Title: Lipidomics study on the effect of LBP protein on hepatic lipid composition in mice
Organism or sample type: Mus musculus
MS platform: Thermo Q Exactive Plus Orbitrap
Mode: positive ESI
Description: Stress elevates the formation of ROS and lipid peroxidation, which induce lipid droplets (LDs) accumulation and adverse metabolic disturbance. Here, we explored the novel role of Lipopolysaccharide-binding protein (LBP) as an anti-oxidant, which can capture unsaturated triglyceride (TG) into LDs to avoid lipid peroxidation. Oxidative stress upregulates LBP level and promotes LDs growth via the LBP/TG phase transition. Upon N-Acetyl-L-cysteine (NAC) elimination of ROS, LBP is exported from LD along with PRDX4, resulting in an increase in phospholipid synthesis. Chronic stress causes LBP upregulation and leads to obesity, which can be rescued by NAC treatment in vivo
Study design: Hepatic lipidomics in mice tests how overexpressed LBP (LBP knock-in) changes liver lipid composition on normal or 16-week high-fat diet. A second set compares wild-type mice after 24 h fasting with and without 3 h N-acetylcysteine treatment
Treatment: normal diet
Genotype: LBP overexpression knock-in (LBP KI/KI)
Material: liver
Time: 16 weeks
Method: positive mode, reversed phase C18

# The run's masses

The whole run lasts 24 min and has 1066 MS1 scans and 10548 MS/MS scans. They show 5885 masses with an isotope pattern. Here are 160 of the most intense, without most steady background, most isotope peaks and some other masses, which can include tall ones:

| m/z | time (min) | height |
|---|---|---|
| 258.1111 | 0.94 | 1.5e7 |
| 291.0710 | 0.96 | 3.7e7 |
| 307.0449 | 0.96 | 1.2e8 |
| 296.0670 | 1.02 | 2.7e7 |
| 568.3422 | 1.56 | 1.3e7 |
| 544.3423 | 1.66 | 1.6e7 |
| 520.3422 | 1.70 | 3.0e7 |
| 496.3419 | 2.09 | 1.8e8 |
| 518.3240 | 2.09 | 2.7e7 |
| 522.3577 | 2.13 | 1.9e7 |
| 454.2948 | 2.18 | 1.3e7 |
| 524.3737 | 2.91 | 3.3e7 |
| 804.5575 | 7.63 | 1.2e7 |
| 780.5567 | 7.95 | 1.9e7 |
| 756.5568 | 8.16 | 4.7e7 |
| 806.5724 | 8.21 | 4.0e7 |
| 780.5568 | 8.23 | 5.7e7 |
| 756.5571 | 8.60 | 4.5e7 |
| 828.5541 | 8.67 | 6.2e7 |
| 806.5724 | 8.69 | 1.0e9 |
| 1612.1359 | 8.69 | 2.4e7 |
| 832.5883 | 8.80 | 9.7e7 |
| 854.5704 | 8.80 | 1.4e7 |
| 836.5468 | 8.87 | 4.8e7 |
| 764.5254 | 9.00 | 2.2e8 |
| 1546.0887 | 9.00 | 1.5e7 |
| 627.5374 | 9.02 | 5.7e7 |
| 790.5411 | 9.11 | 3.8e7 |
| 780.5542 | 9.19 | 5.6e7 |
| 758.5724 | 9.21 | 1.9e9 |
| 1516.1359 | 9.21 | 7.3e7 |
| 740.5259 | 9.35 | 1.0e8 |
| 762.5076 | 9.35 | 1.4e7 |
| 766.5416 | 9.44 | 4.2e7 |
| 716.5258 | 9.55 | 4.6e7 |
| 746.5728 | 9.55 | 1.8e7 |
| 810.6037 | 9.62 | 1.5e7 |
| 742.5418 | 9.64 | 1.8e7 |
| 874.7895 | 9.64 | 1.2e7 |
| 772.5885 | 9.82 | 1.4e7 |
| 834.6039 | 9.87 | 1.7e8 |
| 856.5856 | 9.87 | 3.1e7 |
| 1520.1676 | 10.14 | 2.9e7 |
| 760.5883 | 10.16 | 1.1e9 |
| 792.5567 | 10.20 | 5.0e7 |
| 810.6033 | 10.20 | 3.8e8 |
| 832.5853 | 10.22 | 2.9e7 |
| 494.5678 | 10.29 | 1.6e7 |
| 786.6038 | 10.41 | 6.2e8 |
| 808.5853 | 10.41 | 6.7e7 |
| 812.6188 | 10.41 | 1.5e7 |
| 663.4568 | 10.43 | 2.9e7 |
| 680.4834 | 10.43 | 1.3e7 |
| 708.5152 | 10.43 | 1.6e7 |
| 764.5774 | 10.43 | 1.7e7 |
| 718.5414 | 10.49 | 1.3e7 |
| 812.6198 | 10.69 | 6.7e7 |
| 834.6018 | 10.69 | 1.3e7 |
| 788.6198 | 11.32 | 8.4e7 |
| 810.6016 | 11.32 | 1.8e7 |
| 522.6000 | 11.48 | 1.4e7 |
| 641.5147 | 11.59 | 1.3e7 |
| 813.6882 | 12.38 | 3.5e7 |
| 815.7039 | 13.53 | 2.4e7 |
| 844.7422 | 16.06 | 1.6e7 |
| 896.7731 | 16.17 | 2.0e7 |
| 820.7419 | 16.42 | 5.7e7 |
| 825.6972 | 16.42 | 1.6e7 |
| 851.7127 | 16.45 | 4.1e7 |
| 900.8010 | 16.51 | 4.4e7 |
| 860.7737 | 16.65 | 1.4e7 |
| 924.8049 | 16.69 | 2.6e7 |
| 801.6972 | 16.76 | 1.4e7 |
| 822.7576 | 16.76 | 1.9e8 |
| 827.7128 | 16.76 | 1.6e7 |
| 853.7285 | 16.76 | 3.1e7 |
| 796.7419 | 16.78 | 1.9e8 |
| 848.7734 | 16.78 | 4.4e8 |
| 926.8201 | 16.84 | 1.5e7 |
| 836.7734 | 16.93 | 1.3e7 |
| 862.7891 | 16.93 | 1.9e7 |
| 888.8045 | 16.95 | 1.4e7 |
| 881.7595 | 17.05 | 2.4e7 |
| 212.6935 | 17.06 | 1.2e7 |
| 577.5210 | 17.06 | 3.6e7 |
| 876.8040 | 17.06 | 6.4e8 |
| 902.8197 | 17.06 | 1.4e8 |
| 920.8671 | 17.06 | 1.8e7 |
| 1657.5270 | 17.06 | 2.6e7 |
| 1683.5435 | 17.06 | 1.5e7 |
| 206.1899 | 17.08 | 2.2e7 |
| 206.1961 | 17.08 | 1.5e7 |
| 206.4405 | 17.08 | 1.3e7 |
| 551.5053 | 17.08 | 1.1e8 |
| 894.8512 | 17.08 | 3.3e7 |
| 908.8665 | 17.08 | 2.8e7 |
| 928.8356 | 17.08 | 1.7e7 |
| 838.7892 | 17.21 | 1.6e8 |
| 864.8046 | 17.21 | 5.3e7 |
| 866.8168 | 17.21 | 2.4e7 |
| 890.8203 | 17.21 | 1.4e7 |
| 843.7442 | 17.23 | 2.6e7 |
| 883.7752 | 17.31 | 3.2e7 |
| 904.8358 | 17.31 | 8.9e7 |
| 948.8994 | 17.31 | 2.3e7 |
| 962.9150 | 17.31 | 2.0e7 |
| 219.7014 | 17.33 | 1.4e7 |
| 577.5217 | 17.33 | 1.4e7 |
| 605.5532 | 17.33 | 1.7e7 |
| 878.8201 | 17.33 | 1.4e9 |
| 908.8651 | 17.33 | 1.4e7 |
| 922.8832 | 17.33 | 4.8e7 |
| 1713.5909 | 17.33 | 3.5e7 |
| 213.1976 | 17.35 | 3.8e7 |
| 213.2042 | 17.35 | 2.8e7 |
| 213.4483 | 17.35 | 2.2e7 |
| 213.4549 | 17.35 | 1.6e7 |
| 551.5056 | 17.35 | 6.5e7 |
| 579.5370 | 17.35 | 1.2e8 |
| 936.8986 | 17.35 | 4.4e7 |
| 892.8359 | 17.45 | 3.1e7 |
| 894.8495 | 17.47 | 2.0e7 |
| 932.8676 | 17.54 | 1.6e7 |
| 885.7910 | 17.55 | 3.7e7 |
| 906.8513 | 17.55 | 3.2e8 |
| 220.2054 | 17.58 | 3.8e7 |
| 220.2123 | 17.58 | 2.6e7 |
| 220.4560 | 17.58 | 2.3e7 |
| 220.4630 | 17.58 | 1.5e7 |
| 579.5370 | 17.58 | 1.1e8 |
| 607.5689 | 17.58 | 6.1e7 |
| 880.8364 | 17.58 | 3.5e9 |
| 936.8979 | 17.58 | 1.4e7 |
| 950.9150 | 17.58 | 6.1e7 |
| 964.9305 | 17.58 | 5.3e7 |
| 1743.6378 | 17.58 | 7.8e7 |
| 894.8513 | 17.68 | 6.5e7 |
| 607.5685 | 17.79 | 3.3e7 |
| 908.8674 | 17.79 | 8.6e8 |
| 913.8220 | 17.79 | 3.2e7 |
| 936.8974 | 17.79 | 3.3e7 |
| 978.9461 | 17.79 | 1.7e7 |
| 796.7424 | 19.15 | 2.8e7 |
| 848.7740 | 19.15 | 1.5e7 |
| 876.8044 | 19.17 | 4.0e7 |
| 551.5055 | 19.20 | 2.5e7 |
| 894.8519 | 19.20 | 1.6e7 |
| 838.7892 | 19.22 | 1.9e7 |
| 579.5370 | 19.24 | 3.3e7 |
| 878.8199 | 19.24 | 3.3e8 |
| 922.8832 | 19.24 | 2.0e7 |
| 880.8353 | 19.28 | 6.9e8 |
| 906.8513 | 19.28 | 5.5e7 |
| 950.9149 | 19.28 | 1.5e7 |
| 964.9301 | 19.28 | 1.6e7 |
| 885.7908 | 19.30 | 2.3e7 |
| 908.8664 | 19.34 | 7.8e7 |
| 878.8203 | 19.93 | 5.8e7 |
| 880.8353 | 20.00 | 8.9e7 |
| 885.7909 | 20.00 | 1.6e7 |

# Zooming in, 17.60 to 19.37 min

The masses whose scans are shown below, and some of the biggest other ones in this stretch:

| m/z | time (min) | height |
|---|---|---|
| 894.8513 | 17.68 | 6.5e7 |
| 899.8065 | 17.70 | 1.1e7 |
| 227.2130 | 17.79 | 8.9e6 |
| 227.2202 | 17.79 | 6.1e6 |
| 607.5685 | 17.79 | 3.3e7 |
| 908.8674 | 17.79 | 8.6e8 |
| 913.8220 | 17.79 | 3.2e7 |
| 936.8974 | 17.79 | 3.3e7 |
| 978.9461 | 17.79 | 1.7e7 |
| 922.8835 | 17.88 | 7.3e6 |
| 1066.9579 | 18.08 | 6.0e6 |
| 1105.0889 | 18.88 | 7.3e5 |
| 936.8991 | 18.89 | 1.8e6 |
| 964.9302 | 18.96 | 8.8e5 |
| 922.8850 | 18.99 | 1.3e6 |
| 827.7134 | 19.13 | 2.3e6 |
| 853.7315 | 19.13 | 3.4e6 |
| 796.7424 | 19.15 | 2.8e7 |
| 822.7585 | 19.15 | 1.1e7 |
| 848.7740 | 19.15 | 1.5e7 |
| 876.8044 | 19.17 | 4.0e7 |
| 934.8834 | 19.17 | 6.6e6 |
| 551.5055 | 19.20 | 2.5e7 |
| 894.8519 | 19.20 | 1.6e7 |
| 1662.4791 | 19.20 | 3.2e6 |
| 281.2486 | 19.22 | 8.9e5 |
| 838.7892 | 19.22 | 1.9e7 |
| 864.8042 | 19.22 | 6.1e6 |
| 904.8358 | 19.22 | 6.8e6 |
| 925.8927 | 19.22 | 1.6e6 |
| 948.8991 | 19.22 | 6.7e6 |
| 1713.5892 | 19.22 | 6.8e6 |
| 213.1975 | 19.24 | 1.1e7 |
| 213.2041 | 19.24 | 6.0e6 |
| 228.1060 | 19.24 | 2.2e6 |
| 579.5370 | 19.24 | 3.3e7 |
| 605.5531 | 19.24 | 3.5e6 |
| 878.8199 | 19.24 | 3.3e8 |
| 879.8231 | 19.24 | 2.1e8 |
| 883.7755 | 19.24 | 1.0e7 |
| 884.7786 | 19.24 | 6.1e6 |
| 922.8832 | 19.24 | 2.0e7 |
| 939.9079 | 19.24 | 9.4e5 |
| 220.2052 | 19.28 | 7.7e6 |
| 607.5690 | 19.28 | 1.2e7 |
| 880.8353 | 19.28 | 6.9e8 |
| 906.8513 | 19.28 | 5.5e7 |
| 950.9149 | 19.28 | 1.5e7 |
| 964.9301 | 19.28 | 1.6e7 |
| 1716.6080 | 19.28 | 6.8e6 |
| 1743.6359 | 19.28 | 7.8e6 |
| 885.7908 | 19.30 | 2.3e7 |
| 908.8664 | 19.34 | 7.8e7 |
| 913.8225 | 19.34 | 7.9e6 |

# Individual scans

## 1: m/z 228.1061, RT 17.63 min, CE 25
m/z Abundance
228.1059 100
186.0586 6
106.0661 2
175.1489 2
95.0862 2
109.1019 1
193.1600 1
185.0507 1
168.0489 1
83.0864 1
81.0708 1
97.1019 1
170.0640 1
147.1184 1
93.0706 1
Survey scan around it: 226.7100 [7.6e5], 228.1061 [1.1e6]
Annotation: Losses from the precursor: C3H6 to 186.0586. Fragments with one fitting formula: 147.1184 C11H15+, 109.1019 C8H13+, 106.0661 C7H8N+, 97.1019 C7H13+, 95.0862 C7H11+, 93.0706 C7H9+, 83.0864 C6H11+, 81.0708 C6H9+. No confident formula. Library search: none.

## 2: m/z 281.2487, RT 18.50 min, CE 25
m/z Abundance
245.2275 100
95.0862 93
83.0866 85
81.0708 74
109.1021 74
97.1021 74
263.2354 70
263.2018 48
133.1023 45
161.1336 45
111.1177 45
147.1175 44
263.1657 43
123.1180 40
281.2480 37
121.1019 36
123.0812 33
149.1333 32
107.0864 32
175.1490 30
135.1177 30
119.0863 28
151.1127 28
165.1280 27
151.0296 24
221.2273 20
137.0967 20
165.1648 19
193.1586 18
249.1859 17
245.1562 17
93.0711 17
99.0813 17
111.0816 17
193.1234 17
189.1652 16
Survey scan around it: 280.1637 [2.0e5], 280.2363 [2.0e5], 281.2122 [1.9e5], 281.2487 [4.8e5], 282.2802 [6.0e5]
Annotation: Composition C18H33O2+; not identified further. (p = 1.00).
Fragment ions: 81.0708 C6H9+ | 83.0866 C6H11+ | 93.0711 C7H9+ | 95.0862 C7H11+ | 97.1021 C7H13+ | 99.0813 C6H11O+ | 107.0864 C8H11+ | 109.1021 C8H13+ | 111.0816 C7H11O+ | 111.1177 C8H15+ | 119.0863 C9H11+ | 121.1019 C9H13+ | 123.0812 C8H11O+ | 123.1180 C9H15+ | 133.1023 C10H13+ | 135.1177 C10H15+ | 137.0967 C9H13O+ | 147.1175 C11H15+ | 149.1333 C11H17+ | 151.1127 C10H15O+ | 165.1280 C11H17O+ | 165.1648 C12H21+ | 221.2273 C16H29+ | 245.2275 C18H29+ | 281.2480 C18H33O2+ precursor

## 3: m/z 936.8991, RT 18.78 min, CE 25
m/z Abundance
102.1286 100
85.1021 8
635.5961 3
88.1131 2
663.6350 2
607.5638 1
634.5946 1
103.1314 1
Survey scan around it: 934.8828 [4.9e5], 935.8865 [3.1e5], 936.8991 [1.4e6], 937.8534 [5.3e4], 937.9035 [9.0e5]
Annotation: Composition C59H118NO6+; not identified further. (p = 0.99). Class: Glycerolipids.
Fragment ions: 85.1021 C6H13+

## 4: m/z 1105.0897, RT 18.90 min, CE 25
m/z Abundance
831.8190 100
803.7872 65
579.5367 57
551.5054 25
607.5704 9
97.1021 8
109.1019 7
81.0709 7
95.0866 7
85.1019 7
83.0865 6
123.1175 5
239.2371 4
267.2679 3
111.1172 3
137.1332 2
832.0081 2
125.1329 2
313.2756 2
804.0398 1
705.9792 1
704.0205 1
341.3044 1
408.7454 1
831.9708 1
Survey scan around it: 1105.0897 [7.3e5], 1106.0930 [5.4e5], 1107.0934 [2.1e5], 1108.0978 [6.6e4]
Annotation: Fragments with one fitting formula: 109.1019 C8H13+, 97.1021 C7H13+, 95.0866 C7H11+, 85.1019 C6H13+, 83.0865 C6H11+, 81.0709 C6H9+. No confident formula. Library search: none.

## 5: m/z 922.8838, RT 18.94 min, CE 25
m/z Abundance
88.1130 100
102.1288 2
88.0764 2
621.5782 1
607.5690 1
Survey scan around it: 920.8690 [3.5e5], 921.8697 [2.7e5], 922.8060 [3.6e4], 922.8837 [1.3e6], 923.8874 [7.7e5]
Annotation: Composition C58H116NO6+; not identified further. (p = 0.97) Class: Glycerolipids.

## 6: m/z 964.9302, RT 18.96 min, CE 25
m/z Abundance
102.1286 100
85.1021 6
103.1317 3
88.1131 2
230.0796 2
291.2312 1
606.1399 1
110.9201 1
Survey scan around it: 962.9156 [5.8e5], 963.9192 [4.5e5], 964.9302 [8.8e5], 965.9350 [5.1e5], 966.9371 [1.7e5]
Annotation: Fragments with one fitting formula: 102.1286 C6H16N+, 85.1021 C6H13+. No confident formula. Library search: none.

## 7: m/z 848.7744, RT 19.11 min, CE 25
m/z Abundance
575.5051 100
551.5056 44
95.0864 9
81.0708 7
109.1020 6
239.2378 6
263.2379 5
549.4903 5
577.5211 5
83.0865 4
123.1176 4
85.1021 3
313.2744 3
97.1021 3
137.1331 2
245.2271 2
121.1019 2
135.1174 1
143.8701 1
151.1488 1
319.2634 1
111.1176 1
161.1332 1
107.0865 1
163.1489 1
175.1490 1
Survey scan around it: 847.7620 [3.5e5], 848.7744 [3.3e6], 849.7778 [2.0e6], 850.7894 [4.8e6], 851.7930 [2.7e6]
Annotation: [M+NH4]+ of TG 50:2, C53H98O6 (rule-based lipid annotation). Only the total of carbons and double bonds is known.
Fragment ions: 81.0708 C6H9+ | 83.0865 C6H11+ | 95.0864 C7H11+ | 109.1020 C8H13+ | 549.4903 C35H65O4+

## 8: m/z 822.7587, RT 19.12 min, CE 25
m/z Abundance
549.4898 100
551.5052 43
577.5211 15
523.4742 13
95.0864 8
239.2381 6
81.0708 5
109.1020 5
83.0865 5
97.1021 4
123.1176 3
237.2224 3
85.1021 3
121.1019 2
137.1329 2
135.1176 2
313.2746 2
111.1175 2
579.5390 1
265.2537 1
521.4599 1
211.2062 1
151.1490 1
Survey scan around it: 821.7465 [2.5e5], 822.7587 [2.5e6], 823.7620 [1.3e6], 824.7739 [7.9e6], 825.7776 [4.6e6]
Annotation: Level 3: TG 48:1 | C51H96O6 | [M+NH4]+.
Fragment ions: 81.0708 C6H9+ | 83.0865 C6H11+ | 95.0864 C7H11+ | 109.1020 C8H13+ | 239.2381 C16H31O+

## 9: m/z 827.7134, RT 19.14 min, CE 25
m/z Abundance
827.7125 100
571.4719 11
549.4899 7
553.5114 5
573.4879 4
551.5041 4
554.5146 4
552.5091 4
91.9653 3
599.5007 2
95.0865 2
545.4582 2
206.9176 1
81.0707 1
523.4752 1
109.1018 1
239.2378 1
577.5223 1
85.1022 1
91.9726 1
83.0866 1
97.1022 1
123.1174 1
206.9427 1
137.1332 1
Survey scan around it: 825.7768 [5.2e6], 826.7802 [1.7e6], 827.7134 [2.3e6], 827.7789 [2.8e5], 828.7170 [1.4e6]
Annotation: Comes out with scan 8, and together they fit one molecule, C51H96O6, as [M+NH4]+ there and [M+Na]+ here. That would make the ion C51H96NaO6+.

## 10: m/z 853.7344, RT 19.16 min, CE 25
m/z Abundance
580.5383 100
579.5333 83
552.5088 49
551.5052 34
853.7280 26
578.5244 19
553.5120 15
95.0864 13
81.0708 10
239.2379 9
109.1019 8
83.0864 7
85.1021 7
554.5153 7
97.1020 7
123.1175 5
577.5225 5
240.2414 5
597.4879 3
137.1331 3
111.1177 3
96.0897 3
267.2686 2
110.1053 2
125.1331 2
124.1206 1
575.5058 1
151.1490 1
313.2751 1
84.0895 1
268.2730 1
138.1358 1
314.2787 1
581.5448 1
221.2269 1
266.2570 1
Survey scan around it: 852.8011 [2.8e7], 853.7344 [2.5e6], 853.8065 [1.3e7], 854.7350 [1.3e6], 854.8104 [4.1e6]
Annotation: Elutes with scan 7, and the two masses fit one molecule, C53H98O6, as [M+NH4]+ there and [M+Na]+ here. Going by this scan only: Fragments with one fitting formula: 123.1175 C9H15+, 109.1019 C8H13+, 97.1020 C7H13+, 95.0864 C7H11+, 85.1021 C6H13+, 83.0864 C6H11+, 81.0708 C6H9+. No confident formula. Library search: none. The spectrum may be mixed.

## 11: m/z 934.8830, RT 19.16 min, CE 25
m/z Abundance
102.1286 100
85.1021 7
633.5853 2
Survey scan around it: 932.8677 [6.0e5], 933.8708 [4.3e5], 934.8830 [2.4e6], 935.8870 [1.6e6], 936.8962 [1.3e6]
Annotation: Tentative composition C59H116NO6+. (p = 0.72). Class: Glycerolipids.
Fragment ions: 85.1021 C6H13+

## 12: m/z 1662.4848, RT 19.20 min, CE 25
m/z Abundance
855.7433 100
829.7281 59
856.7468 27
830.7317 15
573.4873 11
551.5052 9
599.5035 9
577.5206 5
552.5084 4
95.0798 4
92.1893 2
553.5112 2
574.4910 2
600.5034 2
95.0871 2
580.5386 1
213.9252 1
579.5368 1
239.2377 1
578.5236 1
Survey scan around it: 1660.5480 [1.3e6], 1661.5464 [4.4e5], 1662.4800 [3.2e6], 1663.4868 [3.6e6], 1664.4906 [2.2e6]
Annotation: Composition C106H197O12+; not identified further. This ion alone may not settle the call. Some main peaks are unassigned, so the spectrum may be mixed.

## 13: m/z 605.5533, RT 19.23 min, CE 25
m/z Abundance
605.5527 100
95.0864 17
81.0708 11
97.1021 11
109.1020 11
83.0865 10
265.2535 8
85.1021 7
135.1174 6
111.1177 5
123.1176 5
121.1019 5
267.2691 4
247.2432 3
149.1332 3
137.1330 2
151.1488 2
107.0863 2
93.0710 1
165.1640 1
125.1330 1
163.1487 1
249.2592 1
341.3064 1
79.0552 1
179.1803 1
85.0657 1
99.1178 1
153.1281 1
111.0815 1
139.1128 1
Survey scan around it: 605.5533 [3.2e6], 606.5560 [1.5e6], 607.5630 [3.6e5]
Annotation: Composition C39H73O4+; not identified further. (p = 1.00). Class: Glycerolipids.
Fragment ions: 79.0552 C6H7+ | 81.0708 C6H9+ | 83.0865 C6H11+ | 85.1021 C6H13+ | 93.0710 C7H9+ | 95.0864 C7H11+ | 97.1021 C7H13+ | 107.0863 C8H11+ | 109.1020 C8H13+ | 111.1177 C8H15+ | 121.1019 C9H13+ | 123.1176 C9H15+ | 125.1330 C9H17+ | 135.1174 C10H15+ | 137.1330 C10H17+ | 149.1332 C11H17+ | 151.1488 C11H19+ | 163.1487 C12H19+ | 247.2432 C18H31+ | 249.2592 C18H33+ | 605.5527 C39H73O4+ precursor

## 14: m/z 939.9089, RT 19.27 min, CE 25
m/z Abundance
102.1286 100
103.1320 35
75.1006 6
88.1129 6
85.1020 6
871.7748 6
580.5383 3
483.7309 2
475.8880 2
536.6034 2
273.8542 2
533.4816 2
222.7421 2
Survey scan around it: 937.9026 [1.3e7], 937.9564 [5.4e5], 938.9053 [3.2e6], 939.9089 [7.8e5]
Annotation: Composition C58H119N2O6+; not identified further. This ion alone may not settle the call. (p = 0.97).
Fragment ions: 85.1020 C6H13+ | 88.1129 C5H14N+ | 102.1286 C6H16N+

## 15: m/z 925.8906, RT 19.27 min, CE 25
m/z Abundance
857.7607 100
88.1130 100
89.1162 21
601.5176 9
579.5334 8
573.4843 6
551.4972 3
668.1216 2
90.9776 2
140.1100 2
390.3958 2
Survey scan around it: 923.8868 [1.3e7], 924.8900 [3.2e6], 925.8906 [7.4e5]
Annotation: Tentative composition C57H117N2O6+. This ion alone may not settle the call. Some main peaks are unassigned, so the spectrum may be mixed.

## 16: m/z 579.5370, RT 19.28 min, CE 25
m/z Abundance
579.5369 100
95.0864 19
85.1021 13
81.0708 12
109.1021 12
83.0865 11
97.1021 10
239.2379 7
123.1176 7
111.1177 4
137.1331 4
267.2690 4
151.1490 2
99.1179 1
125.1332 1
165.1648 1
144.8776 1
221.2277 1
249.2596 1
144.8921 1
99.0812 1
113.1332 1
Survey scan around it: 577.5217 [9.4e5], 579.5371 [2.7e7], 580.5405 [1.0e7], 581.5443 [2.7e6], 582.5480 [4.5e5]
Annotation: Likely formula C37H72O5 ([M+H-H2O]+, ion C37H71O4+). (p = 0.87). Class: Glycerolipids.
Fragment ions: 81.0708 C6H9+ | 83.0865 C6H11+ | 85.1021 C6H13+ | 95.0864 C7H11+ | 97.1021 C7H13+ | 99.1179 C7H15+ | 109.1021 C8H13+ | 111.1177 C8H15+ | 123.1176 C9H15+ | 125.1332 C9H17+ | 137.1331 C10H17+ | 151.1490 C11H19+ | 165.1648 C12H21+ | 221.2277 C16H29+ | 249.2596 C18H33+ | 579.5369 C37H71O4+ precursor

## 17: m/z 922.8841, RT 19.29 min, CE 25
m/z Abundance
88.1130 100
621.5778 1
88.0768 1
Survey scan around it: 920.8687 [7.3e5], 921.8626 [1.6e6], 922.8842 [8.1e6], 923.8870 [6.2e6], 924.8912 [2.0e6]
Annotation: Tentative composition C58H116NO6+. (p = 0.72) Class: Glycerolipids.

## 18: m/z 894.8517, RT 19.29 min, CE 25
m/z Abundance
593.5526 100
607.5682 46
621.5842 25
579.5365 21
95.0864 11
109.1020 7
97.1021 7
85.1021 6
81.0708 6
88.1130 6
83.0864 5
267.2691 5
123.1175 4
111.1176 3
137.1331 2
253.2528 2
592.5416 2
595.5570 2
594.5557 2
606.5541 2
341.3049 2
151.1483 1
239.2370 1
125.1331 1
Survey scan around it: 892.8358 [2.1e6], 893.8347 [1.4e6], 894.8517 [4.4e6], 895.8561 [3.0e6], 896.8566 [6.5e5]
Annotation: triacylglycerol; TG 53:0; C56H108O6; [M+NH4]+.
Fragment ions: 81.0708 C6H9+ | 83.0864 C6H11+ | 85.1021 C6H13+ | 88.1130 C5H14N+ | 95.0864 C7H11+ | 97.1021 C7H13+ | 109.1020 C8H13+ | 123.1175 C9H15+

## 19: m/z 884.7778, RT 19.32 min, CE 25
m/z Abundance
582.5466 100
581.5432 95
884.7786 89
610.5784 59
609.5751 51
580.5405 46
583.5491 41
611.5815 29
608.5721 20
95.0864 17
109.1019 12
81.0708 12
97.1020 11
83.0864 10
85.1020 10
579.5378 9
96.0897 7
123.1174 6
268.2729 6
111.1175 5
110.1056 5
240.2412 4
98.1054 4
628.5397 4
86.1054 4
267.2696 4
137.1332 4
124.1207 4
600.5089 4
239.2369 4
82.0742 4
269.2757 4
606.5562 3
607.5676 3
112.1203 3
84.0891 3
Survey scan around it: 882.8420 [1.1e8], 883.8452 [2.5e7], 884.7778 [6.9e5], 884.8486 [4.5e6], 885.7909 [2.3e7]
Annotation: Composition C55H104NaO6+; not identified further. The selected precursor is its M+1 isotope peak. The spectrum may be mixed.

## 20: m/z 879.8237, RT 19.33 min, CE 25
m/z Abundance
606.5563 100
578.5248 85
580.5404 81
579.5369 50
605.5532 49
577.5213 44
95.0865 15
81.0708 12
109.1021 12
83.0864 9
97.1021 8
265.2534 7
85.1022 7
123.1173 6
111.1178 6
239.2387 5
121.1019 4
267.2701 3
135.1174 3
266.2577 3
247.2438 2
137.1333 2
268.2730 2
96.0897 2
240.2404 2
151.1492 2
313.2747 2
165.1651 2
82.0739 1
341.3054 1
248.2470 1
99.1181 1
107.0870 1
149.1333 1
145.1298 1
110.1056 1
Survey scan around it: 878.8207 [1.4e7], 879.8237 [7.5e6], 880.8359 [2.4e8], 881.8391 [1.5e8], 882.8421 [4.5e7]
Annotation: Composition C55H108NO6+; not identified further. The selected precursor is its M+1 isotope peak.

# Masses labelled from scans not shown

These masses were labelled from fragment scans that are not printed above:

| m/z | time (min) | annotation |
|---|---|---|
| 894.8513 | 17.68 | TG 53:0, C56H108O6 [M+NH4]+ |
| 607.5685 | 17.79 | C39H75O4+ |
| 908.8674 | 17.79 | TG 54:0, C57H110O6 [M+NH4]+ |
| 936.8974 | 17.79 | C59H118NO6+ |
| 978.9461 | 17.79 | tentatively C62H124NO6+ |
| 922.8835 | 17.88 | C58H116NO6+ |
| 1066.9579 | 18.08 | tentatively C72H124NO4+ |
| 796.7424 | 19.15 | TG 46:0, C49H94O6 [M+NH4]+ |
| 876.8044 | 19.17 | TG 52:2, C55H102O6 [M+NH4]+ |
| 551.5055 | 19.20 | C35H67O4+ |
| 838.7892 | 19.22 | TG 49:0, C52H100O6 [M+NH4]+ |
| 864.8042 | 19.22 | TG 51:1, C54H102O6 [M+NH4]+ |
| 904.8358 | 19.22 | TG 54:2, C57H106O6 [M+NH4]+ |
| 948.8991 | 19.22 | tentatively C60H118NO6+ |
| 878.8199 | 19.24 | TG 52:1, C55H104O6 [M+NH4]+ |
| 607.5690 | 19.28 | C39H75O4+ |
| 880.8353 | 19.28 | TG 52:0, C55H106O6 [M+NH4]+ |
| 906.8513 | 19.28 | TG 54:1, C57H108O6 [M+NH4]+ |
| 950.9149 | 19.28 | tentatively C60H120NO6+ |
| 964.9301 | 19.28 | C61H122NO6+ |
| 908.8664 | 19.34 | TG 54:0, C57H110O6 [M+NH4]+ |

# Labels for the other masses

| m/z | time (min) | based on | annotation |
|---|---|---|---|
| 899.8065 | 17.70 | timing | probably [M+Na]+ of the molecule that gives 894.8513 (TG 53:0) |
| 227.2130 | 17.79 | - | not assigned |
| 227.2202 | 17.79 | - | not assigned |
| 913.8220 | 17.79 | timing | probably [M+Na]+ of the molecule that gives 908.8674 (TG 54:0) |
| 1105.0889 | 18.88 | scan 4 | not assigned |
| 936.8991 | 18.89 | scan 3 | C59H118NO6+ |
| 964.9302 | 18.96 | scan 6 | not assigned |
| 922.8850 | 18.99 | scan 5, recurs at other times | C58H116NO6+ (perhaps background, or a peak's tail) |
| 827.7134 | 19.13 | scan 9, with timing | probably [M+Na]+ of the molecule that gives 822.7585 (TG 48:1) |
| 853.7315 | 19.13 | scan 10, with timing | probably [M+Na]+ of the molecule that gives 848.7740 (TG 50:2) |
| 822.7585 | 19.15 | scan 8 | TG 48:1, C51H96O6 [M+NH4]+ |
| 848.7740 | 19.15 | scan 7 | TG 50:2, C53H98O6 [M+NH4]+ |
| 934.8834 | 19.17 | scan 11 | tentatively C59H116NO6+ |
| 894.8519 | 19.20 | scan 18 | TG 53:0, C56H108O6 [M+NH4]+ |
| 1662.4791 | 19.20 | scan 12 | probably C106H197O12+ (the spectrum may be mixed) |
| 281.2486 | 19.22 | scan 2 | C18H33O2+ |
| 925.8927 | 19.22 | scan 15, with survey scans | probably an isotope peak of 922.8832, and not the ion that its scan alone suggests |
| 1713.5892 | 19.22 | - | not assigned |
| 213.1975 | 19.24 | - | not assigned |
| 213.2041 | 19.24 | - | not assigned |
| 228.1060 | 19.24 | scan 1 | not assigned |
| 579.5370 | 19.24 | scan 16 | probably C37H72O5 [M+H-H2O]+ |
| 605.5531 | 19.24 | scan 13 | C39H73O4+ |
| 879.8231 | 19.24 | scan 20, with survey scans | probably an isotope peak of 878.8199 |
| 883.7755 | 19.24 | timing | probably [M+Na]+ of the molecule that gives 878.8199 (TG 52:1) |
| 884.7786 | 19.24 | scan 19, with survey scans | probably an isotope peak of 883.7755 |
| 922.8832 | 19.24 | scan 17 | tentatively C58H116NO6+ |
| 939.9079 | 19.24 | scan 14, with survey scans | probably an isotope peak of 936.8987, and not the ion that its scan alone suggests |
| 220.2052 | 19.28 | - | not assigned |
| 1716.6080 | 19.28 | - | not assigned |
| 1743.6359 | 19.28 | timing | probably [2M+NH4]+ of the molecule that gives 880.8353 (TG 52:0) |
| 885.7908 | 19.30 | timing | probably [M+Na]+ of the molecule that gives 880.8353 (TG 52:0) |
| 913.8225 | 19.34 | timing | probably [M+Na]+ of the molecule that gives 908.8664 (TG 54:0) |

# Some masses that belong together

- At 17.68 min, 2 masses probably come from one molecule, TG 53:0 (C56H108O6): 894.8513 [M+NH4]+ and 899.8065 [M+Na]+.
- At 17.79 min, 2 masses probably come from one molecule, TG 54:0 (C57H110O6): 908.8674 [M+NH4]+ and 913.8220 [M+Na]+.
- At 19.15 min, 2 masses probably come from one molecule, TG 50:2 (C53H98O6): 848.7740 [M+NH4]+ and 853.7315 [M+Na]+.
- At 19.15 min, 2 masses probably come from one molecule, TG 48:1 (C51H96O6): 822.7585 [M+NH4]+ and 827.7134 [M+Na]+.
- At 19.24 min, 2 masses probably come from one molecule, TG 52:1 (C55H104O6): 878.8199 [M+NH4]+ and 883.7755 [M+Na]+.
- At 19.28 min, 3 masses probably come from one molecule, TG 52:0 (C55H106O6): 880.8353 [M+NH4]+, 885.7908 [M+Na]+ and 1743.6359 [2M+NH4]+.
- At 19.34 min, 2 masses probably come from one molecule, TG 54:0 (C57H110O6): 908.8664 [M+NH4]+ and 913.8225 [M+Na]+.